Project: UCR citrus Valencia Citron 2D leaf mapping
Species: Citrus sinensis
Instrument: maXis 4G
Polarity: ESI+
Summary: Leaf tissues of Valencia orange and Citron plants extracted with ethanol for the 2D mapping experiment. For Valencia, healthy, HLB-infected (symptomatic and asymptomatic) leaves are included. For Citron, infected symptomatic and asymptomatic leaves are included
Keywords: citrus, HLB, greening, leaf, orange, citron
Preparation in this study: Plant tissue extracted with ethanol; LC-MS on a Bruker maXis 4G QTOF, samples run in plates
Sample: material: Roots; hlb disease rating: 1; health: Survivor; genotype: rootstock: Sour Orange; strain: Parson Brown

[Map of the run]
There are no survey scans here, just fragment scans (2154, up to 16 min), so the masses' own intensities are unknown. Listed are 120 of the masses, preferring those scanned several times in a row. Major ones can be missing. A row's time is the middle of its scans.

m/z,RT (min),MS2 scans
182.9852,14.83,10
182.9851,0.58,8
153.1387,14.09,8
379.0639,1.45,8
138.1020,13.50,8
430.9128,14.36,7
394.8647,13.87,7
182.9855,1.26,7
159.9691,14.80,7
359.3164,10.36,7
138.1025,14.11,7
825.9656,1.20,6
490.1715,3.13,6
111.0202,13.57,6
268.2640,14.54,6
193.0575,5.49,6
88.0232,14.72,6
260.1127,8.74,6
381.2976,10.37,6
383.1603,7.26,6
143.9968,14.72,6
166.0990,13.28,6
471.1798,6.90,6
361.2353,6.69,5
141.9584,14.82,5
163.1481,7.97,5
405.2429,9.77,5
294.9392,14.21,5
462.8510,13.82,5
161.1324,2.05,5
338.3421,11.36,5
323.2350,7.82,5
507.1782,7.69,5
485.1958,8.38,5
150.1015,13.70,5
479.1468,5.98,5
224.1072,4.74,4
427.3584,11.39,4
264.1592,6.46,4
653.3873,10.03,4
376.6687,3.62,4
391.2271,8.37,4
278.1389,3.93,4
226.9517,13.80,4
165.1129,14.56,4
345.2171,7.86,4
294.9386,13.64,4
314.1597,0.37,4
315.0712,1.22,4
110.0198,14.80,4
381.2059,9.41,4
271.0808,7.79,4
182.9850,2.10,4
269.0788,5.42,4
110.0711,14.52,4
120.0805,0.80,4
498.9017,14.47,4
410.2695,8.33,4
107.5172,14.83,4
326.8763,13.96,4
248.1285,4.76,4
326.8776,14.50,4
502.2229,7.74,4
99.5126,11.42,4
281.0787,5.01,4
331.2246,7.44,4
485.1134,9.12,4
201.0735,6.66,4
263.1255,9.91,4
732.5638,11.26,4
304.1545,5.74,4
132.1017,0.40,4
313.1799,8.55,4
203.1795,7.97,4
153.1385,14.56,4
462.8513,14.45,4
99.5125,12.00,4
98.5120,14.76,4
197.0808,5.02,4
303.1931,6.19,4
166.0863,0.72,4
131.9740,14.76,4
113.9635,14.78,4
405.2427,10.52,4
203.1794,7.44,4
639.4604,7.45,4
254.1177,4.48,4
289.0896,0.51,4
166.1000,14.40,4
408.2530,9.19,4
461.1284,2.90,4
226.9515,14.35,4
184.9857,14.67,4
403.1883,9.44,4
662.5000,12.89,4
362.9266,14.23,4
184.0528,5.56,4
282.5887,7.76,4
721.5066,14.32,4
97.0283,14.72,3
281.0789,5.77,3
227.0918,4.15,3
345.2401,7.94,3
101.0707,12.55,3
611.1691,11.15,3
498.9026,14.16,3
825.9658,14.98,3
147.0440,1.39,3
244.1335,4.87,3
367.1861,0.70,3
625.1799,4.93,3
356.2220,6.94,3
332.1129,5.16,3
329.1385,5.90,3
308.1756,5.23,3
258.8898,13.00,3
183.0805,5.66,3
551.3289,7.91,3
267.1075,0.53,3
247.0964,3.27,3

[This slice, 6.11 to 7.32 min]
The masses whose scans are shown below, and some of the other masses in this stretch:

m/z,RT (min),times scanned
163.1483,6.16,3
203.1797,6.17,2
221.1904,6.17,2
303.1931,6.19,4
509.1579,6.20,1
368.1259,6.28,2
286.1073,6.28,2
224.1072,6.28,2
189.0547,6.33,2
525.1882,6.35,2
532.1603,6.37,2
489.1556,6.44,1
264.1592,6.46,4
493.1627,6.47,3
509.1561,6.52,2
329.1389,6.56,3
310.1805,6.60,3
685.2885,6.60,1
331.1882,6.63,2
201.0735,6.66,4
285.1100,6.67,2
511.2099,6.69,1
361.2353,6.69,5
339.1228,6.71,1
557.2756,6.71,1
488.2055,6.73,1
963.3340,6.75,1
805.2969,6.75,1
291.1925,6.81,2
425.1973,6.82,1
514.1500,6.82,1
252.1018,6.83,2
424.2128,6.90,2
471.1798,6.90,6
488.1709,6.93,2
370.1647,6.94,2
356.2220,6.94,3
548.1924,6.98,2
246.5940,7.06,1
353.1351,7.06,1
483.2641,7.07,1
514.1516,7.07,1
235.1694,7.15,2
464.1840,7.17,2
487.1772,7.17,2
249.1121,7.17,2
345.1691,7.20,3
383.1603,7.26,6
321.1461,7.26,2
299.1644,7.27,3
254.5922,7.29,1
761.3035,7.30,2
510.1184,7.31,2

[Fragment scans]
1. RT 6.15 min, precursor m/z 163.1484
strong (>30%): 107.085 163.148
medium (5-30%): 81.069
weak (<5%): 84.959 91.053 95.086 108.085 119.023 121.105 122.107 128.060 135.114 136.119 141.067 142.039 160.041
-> The ion is C12H19+. A better scan would help confirm this. Estimated probability 0.97.
Annotated peaks:
- 81.069 C6H9+ loss of C6H10
- 95.086 C7H11+ loss of C5H8
- 107.085 C8H11+ loss of C4H8
- 163.148 C12H19+ (precursor)

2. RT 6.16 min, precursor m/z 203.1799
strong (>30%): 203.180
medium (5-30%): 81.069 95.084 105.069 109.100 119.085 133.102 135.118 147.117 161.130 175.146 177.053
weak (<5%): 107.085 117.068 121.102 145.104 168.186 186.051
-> The ion is C15H23+. Estimated probability 1.00.
Annotated peaks:
- 81.069 C6H9+ loss of C9H14
- 105.069 C8H9+ loss of C7H14
- 107.085 C8H11+ loss of C7H12
- 109.100 C8H13+ loss of C7H10
- 119.085 C9H11+ loss of C6H12
- 121.102 C9H13+ loss of C6H10
- 133.102 C10H13+ loss of C5H10
- 135.118 C10H15+ loss of C5H8
- 147.117 C11H15+ loss of C4H8
- 203.180 C15H23+ (precursor)

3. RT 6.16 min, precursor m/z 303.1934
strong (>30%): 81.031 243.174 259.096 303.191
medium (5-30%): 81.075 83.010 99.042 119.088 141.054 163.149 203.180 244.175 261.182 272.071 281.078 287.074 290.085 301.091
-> Ion C17H28NaO3+, likely [M+Na]+ of C17H28O3; structure open. Estimated probability 0.82.
Annotated peaks:
- 81.031 C3H6NaO+
- 83.010 C2H4NaO2+
- 99.042 C3H8NaO2+
- 163.149 C12H19+ loss of C5H9NaO3
- 203.180 C15H23+ loss of C2H5NaO3
- 243.174 C17H23O+
- 261.182 C15H26NaO2+ loss of C2H2O
- 303.191 C17H28NaO3+ (precursor)

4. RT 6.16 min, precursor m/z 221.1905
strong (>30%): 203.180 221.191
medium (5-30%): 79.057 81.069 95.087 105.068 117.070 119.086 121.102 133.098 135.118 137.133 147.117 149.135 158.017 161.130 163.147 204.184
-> The ion is C15H25O+. Estimated probability 1.00.
Annotated peaks:
- 81.069 C6H9+ loss of C9H16O
- 117.070 C9H9+
- 119.086 C9H11+ loss of C6H14O
- 121.102 C9H13+ loss of C6H12O
- 135.118 C10H15+ loss of C5H10O
- 137.133 C10H17+ loss of C5H8O
- 147.117 C11H15+ loss of C4H10O
- 163.147 C12H19+ loss of C3H6O
- 203.180 C15H23+ loss of H2O
- 221.191 C15H25O+ (precursor)

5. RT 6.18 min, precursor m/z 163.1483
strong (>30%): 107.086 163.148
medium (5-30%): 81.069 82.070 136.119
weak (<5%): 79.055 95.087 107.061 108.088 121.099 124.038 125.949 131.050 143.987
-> The ion is C12H19+. A better scan would help confirm this. Estimated probability 0.97.
Annotated peaks:
- 79.055 C6H7+ loss of C6H12
- 81.069 C6H9+ loss of C6H10
- 95.087 C7H11+ loss of C5H8
- 107.086 C8H11+ loss of C4H8
- 163.148 C12H19+ (precursor)

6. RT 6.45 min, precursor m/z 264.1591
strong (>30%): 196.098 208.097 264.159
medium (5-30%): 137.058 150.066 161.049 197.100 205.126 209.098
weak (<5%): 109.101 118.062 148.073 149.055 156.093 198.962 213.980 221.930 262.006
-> Ion C15H22NO3+, likely [M+H]+ of C15H21NO3; structure open. A better scan would help confirm this. Estimated probability 0.76.
Annotated peaks:
- 109.101 C8H13+ loss of C7H9NO3
- 196.098 C10H14NO3+ loss of C5H8
- 208.097 C11H14NO3+ loss of C4H8
- 264.159 C15H22NO3+ (precursor)

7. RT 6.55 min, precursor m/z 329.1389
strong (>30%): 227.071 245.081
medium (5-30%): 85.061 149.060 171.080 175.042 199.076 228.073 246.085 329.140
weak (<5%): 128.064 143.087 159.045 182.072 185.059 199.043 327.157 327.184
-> The ion is C19H21O5+. Estimated probability 1.00. Likely class: Coumarins and derivatives.
Candidates for C19H22O6 [M+H-H2O]+, with the chance of each:
- CC(C)CC(=O)OC1C(O)c2c(ccc3ccc(=O)oc23)OC1(C)C 0.13
- none of these 0.87
Annotated peaks:
- 149.060 C9H9O2+ loss of C10H12O3
- 159.045 C10H7O2+ loss of C9H14O3
- 171.080 C12H11O+ loss of C7H10O4
- 185.059 C12H9O2+ loss of C7H12O3
- 199.076 C13H11O2+ loss of C6H10O3
- 227.071 C14H11O3+ loss of C5H10O2
- 245.081 C14H13O4+ loss of C5H8O
- 329.140 C19H21O5+ (precursor)

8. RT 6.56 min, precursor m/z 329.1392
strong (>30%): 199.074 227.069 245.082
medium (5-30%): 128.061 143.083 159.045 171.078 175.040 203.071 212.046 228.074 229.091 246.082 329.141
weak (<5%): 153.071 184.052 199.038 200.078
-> The ion is C19H21O5+. Estimated probability 1.00. Likely class: Coumarins and derivatives.
Candidates for C19H22O6 [M+H-H2O]+, with the chance of each:
- CC(C)CC(=O)OC1C(O)c2c(ccc3ccc(=O)oc23)OC1(C)C 0.08
- CC(C)CC(=O)OC1c2c(ccc3ccc(=O)oc23)OC(C)(C)C1O 0.05
- none of these 0.87
Annotated peaks:
- 153.071 C12H9+ loss of C7H12O5
- 159.045 C10H7O2+ loss of C9H14O3
- 175.040 C10H7O3+ loss of C9H14O2
- 199.038 C12H7O3+ loss of C7H14O2
- 199.074 C13H11O2+ loss of C6H10O3
- 203.071 C12H11O3+ loss of C7H10O2
- 227.069 C14H11O3+ loss of C5H10O2
- 245.082 C14H13O4+ loss of C5H8O
- 329.141 C19H21O5+ (precursor)

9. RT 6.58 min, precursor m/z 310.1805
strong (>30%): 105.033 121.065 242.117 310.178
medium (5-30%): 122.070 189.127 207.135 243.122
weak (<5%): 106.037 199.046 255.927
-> The ion is C20H24NO2+. Estimated probability 1.00. Likely class: Benzene and substituted derivatives.
Annotated peaks:
- 105.033 C7H5O+
- 121.065 C8H9O+ loss of C12H15NO
- 189.127 C13H17O+ loss of C7H7NO
- 242.117 C15H16NO2+ loss of C5H8
- 310.178 C20H24NO2+ (precursor)

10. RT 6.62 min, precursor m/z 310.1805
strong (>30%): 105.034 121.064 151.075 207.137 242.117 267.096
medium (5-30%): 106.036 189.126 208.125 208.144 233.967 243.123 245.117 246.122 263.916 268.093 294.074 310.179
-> The ion is C20H24NO2+. Estimated probability 0.94.
Annotated peaks:
- 105.034 C7H5O+
- 121.064 C8H9O+ loss of C12H15NO
- 151.075 C9H11O2+ loss of C11H13N
- 189.126 C13H17O+ loss of C7H7NO
- 207.137 C13H19O2+ loss of C7H5N
- 242.117 C15H16NO2+ loss of C5H8
- 310.179 C20H24NO2+ (precursor)

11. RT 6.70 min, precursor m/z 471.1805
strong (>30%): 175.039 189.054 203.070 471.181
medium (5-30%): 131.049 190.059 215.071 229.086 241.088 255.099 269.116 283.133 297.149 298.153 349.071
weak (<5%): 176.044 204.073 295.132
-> Ion C29H27O6+, likely [M+H]+ of C29H26O6; structure open. Estimated probability 0.93.
Annotated peaks:
- 131.049 C9H7O+
- 175.039 C10H7O3+
- 189.054 C11H9O3+
- 203.070 C12H11O3+
- 215.071 C13H11O3+
- 229.086 C14H13O3+
- 241.088 C15H13O3+
- 255.099 C16H15O3+
- 269.116 C17H17O3+
- 283.133 C18H19O3+ loss of C11H8O3
- 295.132 C19H19O3+ loss of C10H8O3
- 297.149 C19H21O3+ loss of C10H6O3
- 349.071 C20H13O6+ loss of C9H14
- 471.181 C29H27O6+ (precursor)

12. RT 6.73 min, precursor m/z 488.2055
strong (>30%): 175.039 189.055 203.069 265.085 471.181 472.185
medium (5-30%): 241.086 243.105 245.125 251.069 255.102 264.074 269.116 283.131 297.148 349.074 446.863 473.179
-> Ion C29H30NO6+, likely [M+NH4]+ of C29H26O6; structure open. Estimated probability 0.96.
Annotated peaks:
- 175.039 C10H7O3+
- 189.055 C11H9O3+
- 203.069 C12H11O3+
- 241.086 C15H13O3+
- 251.069 C16H11O3+
- 255.102 C16H15O3+
- 265.085 C17H13O3+
- 269.116 C17H17O3+
- 283.131 C18H19O3+
- 297.148 C19H21O3+ loss of C10H9NO3
- 471.181 C29H27O6+ loss of NH3

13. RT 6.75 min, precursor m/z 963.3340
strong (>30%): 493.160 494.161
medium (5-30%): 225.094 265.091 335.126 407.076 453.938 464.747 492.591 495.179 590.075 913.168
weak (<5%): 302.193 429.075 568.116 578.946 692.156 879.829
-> Comes out with scan 12, and together they fit one molecule, C29H26O6, as [M+NH4]+ there and [2M+Na]+ here. So this ion is probably C58H52NaO12+.

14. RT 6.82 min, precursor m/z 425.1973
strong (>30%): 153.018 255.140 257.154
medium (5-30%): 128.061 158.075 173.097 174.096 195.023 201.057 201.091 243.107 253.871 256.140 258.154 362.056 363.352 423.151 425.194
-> Ion C25H29O6+, likely [M+H]+ of C25H28O6; structure open. Estimated probability 0.92.
Candidates for C25H28O6 [M+H]+, with the chance of each:
- Sigmoidin A, CC(C)=CCc1cc(C2CC(=O)c3c(O)cc(O)cc3O2)c(CC=C(C)C)c(O)c1O 0.40
- CC(C)=CCc1c(CCC(=O)c2c(O)cc(O)cc2O)cc2c(c1O)OC(C)(C)C=C2 (in silico) 0.03
- CC(C)=CCc1cc(C=CC(=O)c2c(O)cc(O)cc2O)c(CC=C(C)C)c(O)c1O (in silico) 0.03
- none of these 0.54
Annotated peaks:
- 153.018 C7H5O4+
- 173.097 C12H13O+
- 201.091 C13H13O2+
- 255.140 C17H19O2+ loss of C8H10O4
- 257.154 C17H21O2+ loss of C8H8O4
- 425.194 C25H29O6+ (precursor)

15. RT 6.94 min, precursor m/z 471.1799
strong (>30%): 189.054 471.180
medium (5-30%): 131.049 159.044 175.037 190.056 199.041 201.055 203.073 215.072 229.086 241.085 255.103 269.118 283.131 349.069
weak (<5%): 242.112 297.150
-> Ion C29H27O6+, likely [M+H]+ of C29H26O6; structure open. Estimated probability 0.90. Likely class: Coumarins and derivatives.
Annotated peaks:
- 131.049 C9H7O+
- 159.044 C10H7O2+
- 189.054 C11H9O3+
- 201.055 C12H9O3+
- 215.072 C13H11O3+
- 229.086 C14H13O3+
- 241.085 C15H13O3+
- 255.103 C16H15O3+
- 269.118 C17H17O3+
- 283.131 C18H19O3+ loss of C11H8O3
- 297.150 C19H21O3+ loss of C10H6O3
- 349.069 C20H13O6+ loss of C9H14
- 471.180 C29H27O6+ (precursor)

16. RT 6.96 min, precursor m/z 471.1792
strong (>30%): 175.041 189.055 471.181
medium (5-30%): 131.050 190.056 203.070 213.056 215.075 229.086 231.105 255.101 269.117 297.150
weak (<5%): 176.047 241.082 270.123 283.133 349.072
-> Ion C29H27O6+, likely [M+H]+ of C29H26O6; structure open. Estimated probability 0.90. Likely class: Coumarins and derivatives.
Annotated peaks:
- 131.050 C9H7O+
- 189.055 C11H9O3+
- 203.070 C12H11O3+
- 213.056 C13H9O3+
- 229.086 C14H13O3+
- 255.101 C16H15O3+
- 269.117 C17H17O3+
- 283.133 C18H19O3+ loss of C11H8O3
- 297.150 C19H21O3+ loss of C10H6O3
- 349.072 C20H13O6+ loss of C9H14
- 471.181 C29H27O6+ (precursor)

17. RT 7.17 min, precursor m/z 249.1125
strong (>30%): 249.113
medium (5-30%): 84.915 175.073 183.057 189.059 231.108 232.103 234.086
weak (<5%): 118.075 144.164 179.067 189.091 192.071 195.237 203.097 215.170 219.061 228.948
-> The ion is C14H17O4+. A better scan would help confirm this.

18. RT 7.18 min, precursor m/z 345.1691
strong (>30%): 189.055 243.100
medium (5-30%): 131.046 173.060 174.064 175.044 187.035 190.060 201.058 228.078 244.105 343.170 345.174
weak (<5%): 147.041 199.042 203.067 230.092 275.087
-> Ion C20H25O5+, likely [M+H]+ of C20H24O5; structure open. Estimated probability 0.91.
Annotated peaks:
- 173.060 C11H9O2+ loss of C9H16O3
- 189.055 C11H9O3+ loss of C9H16O2
- 243.100 C15H15O3+ loss of C5H10O2

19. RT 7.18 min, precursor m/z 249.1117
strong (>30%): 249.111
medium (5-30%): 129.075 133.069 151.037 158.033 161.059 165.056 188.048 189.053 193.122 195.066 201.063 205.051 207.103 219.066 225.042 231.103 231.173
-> The ion is C14H17O4+. Estimated probability 0.94.
Annotated peaks:
- 161.059 C10H9O2+ loss of C4H8O2
- 165.056 C9H9O3+ loss of C5H8O
- 189.053 C11H9O3+ loss of C3H8O
- 193.122 C12H17O2+ loss of C2O2
- 195.066 C10H11O4+ loss of C4H6
- 205.051 C11H9O4+ loss of C3H8
- 207.103 C12H15O3+ loss of C2H2O
- 219.066 C12H11O4+ loss of C2H6
- 231.103 C14H15O3+ loss of H2O
- 249.111 C14H17O4+ (precursor)

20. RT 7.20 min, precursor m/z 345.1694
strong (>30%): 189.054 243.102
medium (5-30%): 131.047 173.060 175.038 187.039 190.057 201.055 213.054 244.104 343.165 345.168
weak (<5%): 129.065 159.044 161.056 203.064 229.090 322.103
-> Ion C20H25O5+, likely [M+H]+ of C20H24O5; structure open. Estimated probability 0.94.
Candidates for C20H24O5 [M+H]+, with the chance of each:
- C=C(C)C(COC(=O)CC(C)C)c1c(OC)ccc2ccc(=O)oc12 0.07
- COc1ccc2ccc(=O)oc2c1CC=C(C)COC(=O)CC(C)C 0.05
- none of these 0.88
Annotated peaks:
- 173.060 C11H9O2+ loss of C9H16O3
- 175.038 C10H7O3+ loss of C10H18O2
- 187.039 C11H7O3+ loss of C9H18O2
- 189.054 C11H9O3+ loss of C9H16O2
- 201.055 C12H9O3+ loss of C8H16O2
- 213.054 C13H9O3+ loss of C7H16O2
- 243.102 C15H15O3+ loss of C5H10O2
- 345.168 C20H25O5+ (precursor)

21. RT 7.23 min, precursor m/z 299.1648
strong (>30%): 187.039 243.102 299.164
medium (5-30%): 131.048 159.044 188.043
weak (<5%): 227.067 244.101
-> The ion is C19H23O3+. Possibly formed in the source. Estimated probability 1.00.
Annotated peaks:
- 131.048 C9H7O+ loss of C10H16O2
- 159.044 C10H7O2+ loss of C9H16O
- 187.039 C11H7O3+ loss of C8H16
- 243.102 C15H15O3+ loss of C4H8
- 299.164 C19H23O3+ (precursor)

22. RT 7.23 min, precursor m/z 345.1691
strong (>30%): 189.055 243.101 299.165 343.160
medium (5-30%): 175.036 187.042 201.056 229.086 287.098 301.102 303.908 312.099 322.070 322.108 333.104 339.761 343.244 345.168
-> The ion is C20H25O5+. Estimated probability 0.98.
Annotated peaks:
- 189.055 C11H9O3+ loss of C9H16O2
- 201.056 C12H9O3+ loss of C8H16O2
- 229.086 C14H13O3+ loss of C6H12O2
- 243.101 C15H15O3+ loss of C5H10O2
- 299.165 C19H23O3+ loss of CH2O2
- 345.168 C20H25O5+ (precursor)

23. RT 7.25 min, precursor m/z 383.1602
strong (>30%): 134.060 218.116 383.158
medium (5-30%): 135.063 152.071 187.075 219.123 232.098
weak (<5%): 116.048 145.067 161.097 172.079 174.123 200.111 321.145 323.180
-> Ion C21H23N2O5+, likely [M+H]+ of C21H22N2O5; structure open. Estimated probability 0.93.
Annotated peaks:
- 134.060 C8H8NO+
- 152.071 C8H10NO2+
- 187.075 C12H11O2+ loss of C9H12N2O3
- 218.116 C13H16NO2+ loss of C8H7NO3
- 232.098 C13H14NO3+ loss of C8H9NO2
- 383.158 C21H23N2O5+ (precursor)

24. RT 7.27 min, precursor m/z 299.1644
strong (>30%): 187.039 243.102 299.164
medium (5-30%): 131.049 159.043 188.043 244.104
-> Ion C19H23O3+, likely [M+H]+ of C19H22O3; structure open. Estimated probability 0.95.
Candidates for C19H22O3 [M+H]+, with the chance of each:
- 7-hydroxy-6,8-bis(3-methylbut-2-enyl)chromen-2-one, CC(C)=CCc1cc2ccc(=O)oc2c(CC=C(C)C)c1O 0.15
- none of these 0.85
Annotated peaks:
- 131.049 C9H7O+ loss of C10H16O2
- 159.043 C10H7O2+ loss of C9H16O
- 187.039 C11H7O3+ loss of C8H16
- 243.102 C15H15O3+ loss of C4H8
- 299.164 C19H23O3+ (precursor)

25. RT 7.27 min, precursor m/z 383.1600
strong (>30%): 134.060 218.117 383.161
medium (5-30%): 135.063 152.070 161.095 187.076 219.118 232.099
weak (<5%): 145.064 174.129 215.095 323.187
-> Ion C21H23N2O5+, likely [M+H]+ of C21H22N2O5; structure open. Estimated probability 0.95.
Annotated peaks:
- 134.060 C8H8NO+
- 145.064 C10H9O+
- 152.070 C8H10NO2+
- 161.095 C11H13O+
- 187.076 C12H11O2+ loss of C9H12N2O3
- 218.117 C13H16NO2+ loss of C8H7NO3
- 383.161 C21H23N2O5+ (precursor)

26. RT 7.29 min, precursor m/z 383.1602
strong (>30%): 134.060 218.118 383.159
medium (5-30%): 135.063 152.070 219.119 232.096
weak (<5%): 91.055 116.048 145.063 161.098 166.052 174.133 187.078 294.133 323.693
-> Ion C21H23N2O5+, likely [M+H]+ of C21H22N2O5; structure open. Estimated probability 0.94.
Annotated peaks:
- 134.060 C8H8NO+
- 152.070 C8H10NO2+
- 218.118 C13H16NO2+ loss of C8H7NO3
- 232.096 C13H14NO3+ loss of C8H9NO2
- 383.159 C21H23N2O5+ (precursor)

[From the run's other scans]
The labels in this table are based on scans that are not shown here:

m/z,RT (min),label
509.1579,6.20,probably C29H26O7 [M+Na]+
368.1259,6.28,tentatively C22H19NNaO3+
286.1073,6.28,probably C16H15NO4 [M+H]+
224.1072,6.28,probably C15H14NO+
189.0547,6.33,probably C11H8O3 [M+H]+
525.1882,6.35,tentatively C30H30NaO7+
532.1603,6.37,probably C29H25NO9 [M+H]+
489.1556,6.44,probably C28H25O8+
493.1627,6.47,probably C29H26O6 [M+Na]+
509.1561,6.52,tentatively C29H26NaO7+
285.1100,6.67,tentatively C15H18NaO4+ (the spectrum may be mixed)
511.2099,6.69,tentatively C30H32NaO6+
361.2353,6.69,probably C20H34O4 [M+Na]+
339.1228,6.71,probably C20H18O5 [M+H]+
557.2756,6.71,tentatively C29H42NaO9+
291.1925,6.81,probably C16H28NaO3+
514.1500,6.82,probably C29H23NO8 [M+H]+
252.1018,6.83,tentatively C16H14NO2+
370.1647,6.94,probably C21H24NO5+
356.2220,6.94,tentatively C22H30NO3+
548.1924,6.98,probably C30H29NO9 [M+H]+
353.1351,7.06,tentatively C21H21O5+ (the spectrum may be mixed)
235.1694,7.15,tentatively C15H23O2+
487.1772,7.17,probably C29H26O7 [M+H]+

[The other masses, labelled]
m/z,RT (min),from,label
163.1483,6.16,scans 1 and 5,probably C12H19+
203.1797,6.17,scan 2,C15H23+
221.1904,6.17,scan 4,C15H25O+
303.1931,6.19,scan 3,probably C17H28O3 [M+Na]+
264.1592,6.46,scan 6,probably C15H21NO3 [M+H]+
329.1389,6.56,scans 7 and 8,C19H21O5+
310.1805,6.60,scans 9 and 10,C20H24NO2+
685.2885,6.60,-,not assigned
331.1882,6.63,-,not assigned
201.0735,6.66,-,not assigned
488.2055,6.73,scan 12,probably C29H26O6 [M+NH4]+
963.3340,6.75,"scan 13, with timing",probably [2M+Na]+ of the molecule that gives 488.2055 (C29H26O6)
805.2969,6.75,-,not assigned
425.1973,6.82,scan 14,probably C25H28O6 [M+H]+
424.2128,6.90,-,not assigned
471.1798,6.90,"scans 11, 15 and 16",probably C29H26O6 [M+H]+
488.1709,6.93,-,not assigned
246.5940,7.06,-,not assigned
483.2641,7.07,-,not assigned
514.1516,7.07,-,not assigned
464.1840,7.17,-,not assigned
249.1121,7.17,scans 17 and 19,probably C14H17O4+
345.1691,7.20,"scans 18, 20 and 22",probably C20H24O5 [M+H]+
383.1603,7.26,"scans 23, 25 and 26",probably C21H22N2O5 [M+H]+
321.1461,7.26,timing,probably [M+Na]+ of the molecule that gives 299.1644 (C19H22O3)
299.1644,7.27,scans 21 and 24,probably C19H22O3 [M+H]+
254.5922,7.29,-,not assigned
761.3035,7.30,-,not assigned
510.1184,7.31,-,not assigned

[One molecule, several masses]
- At 6.73 min, 2 masses probably come from one molecule, C29H26O6: 488.2055 [M+NH4]+ and 963.3340 [2M+Na]+.
- At 7.27 min, 2 masses probably come from one molecule, C19H22O3: 299.1644 [M+H]+ and 321.1461 [M+Na]+.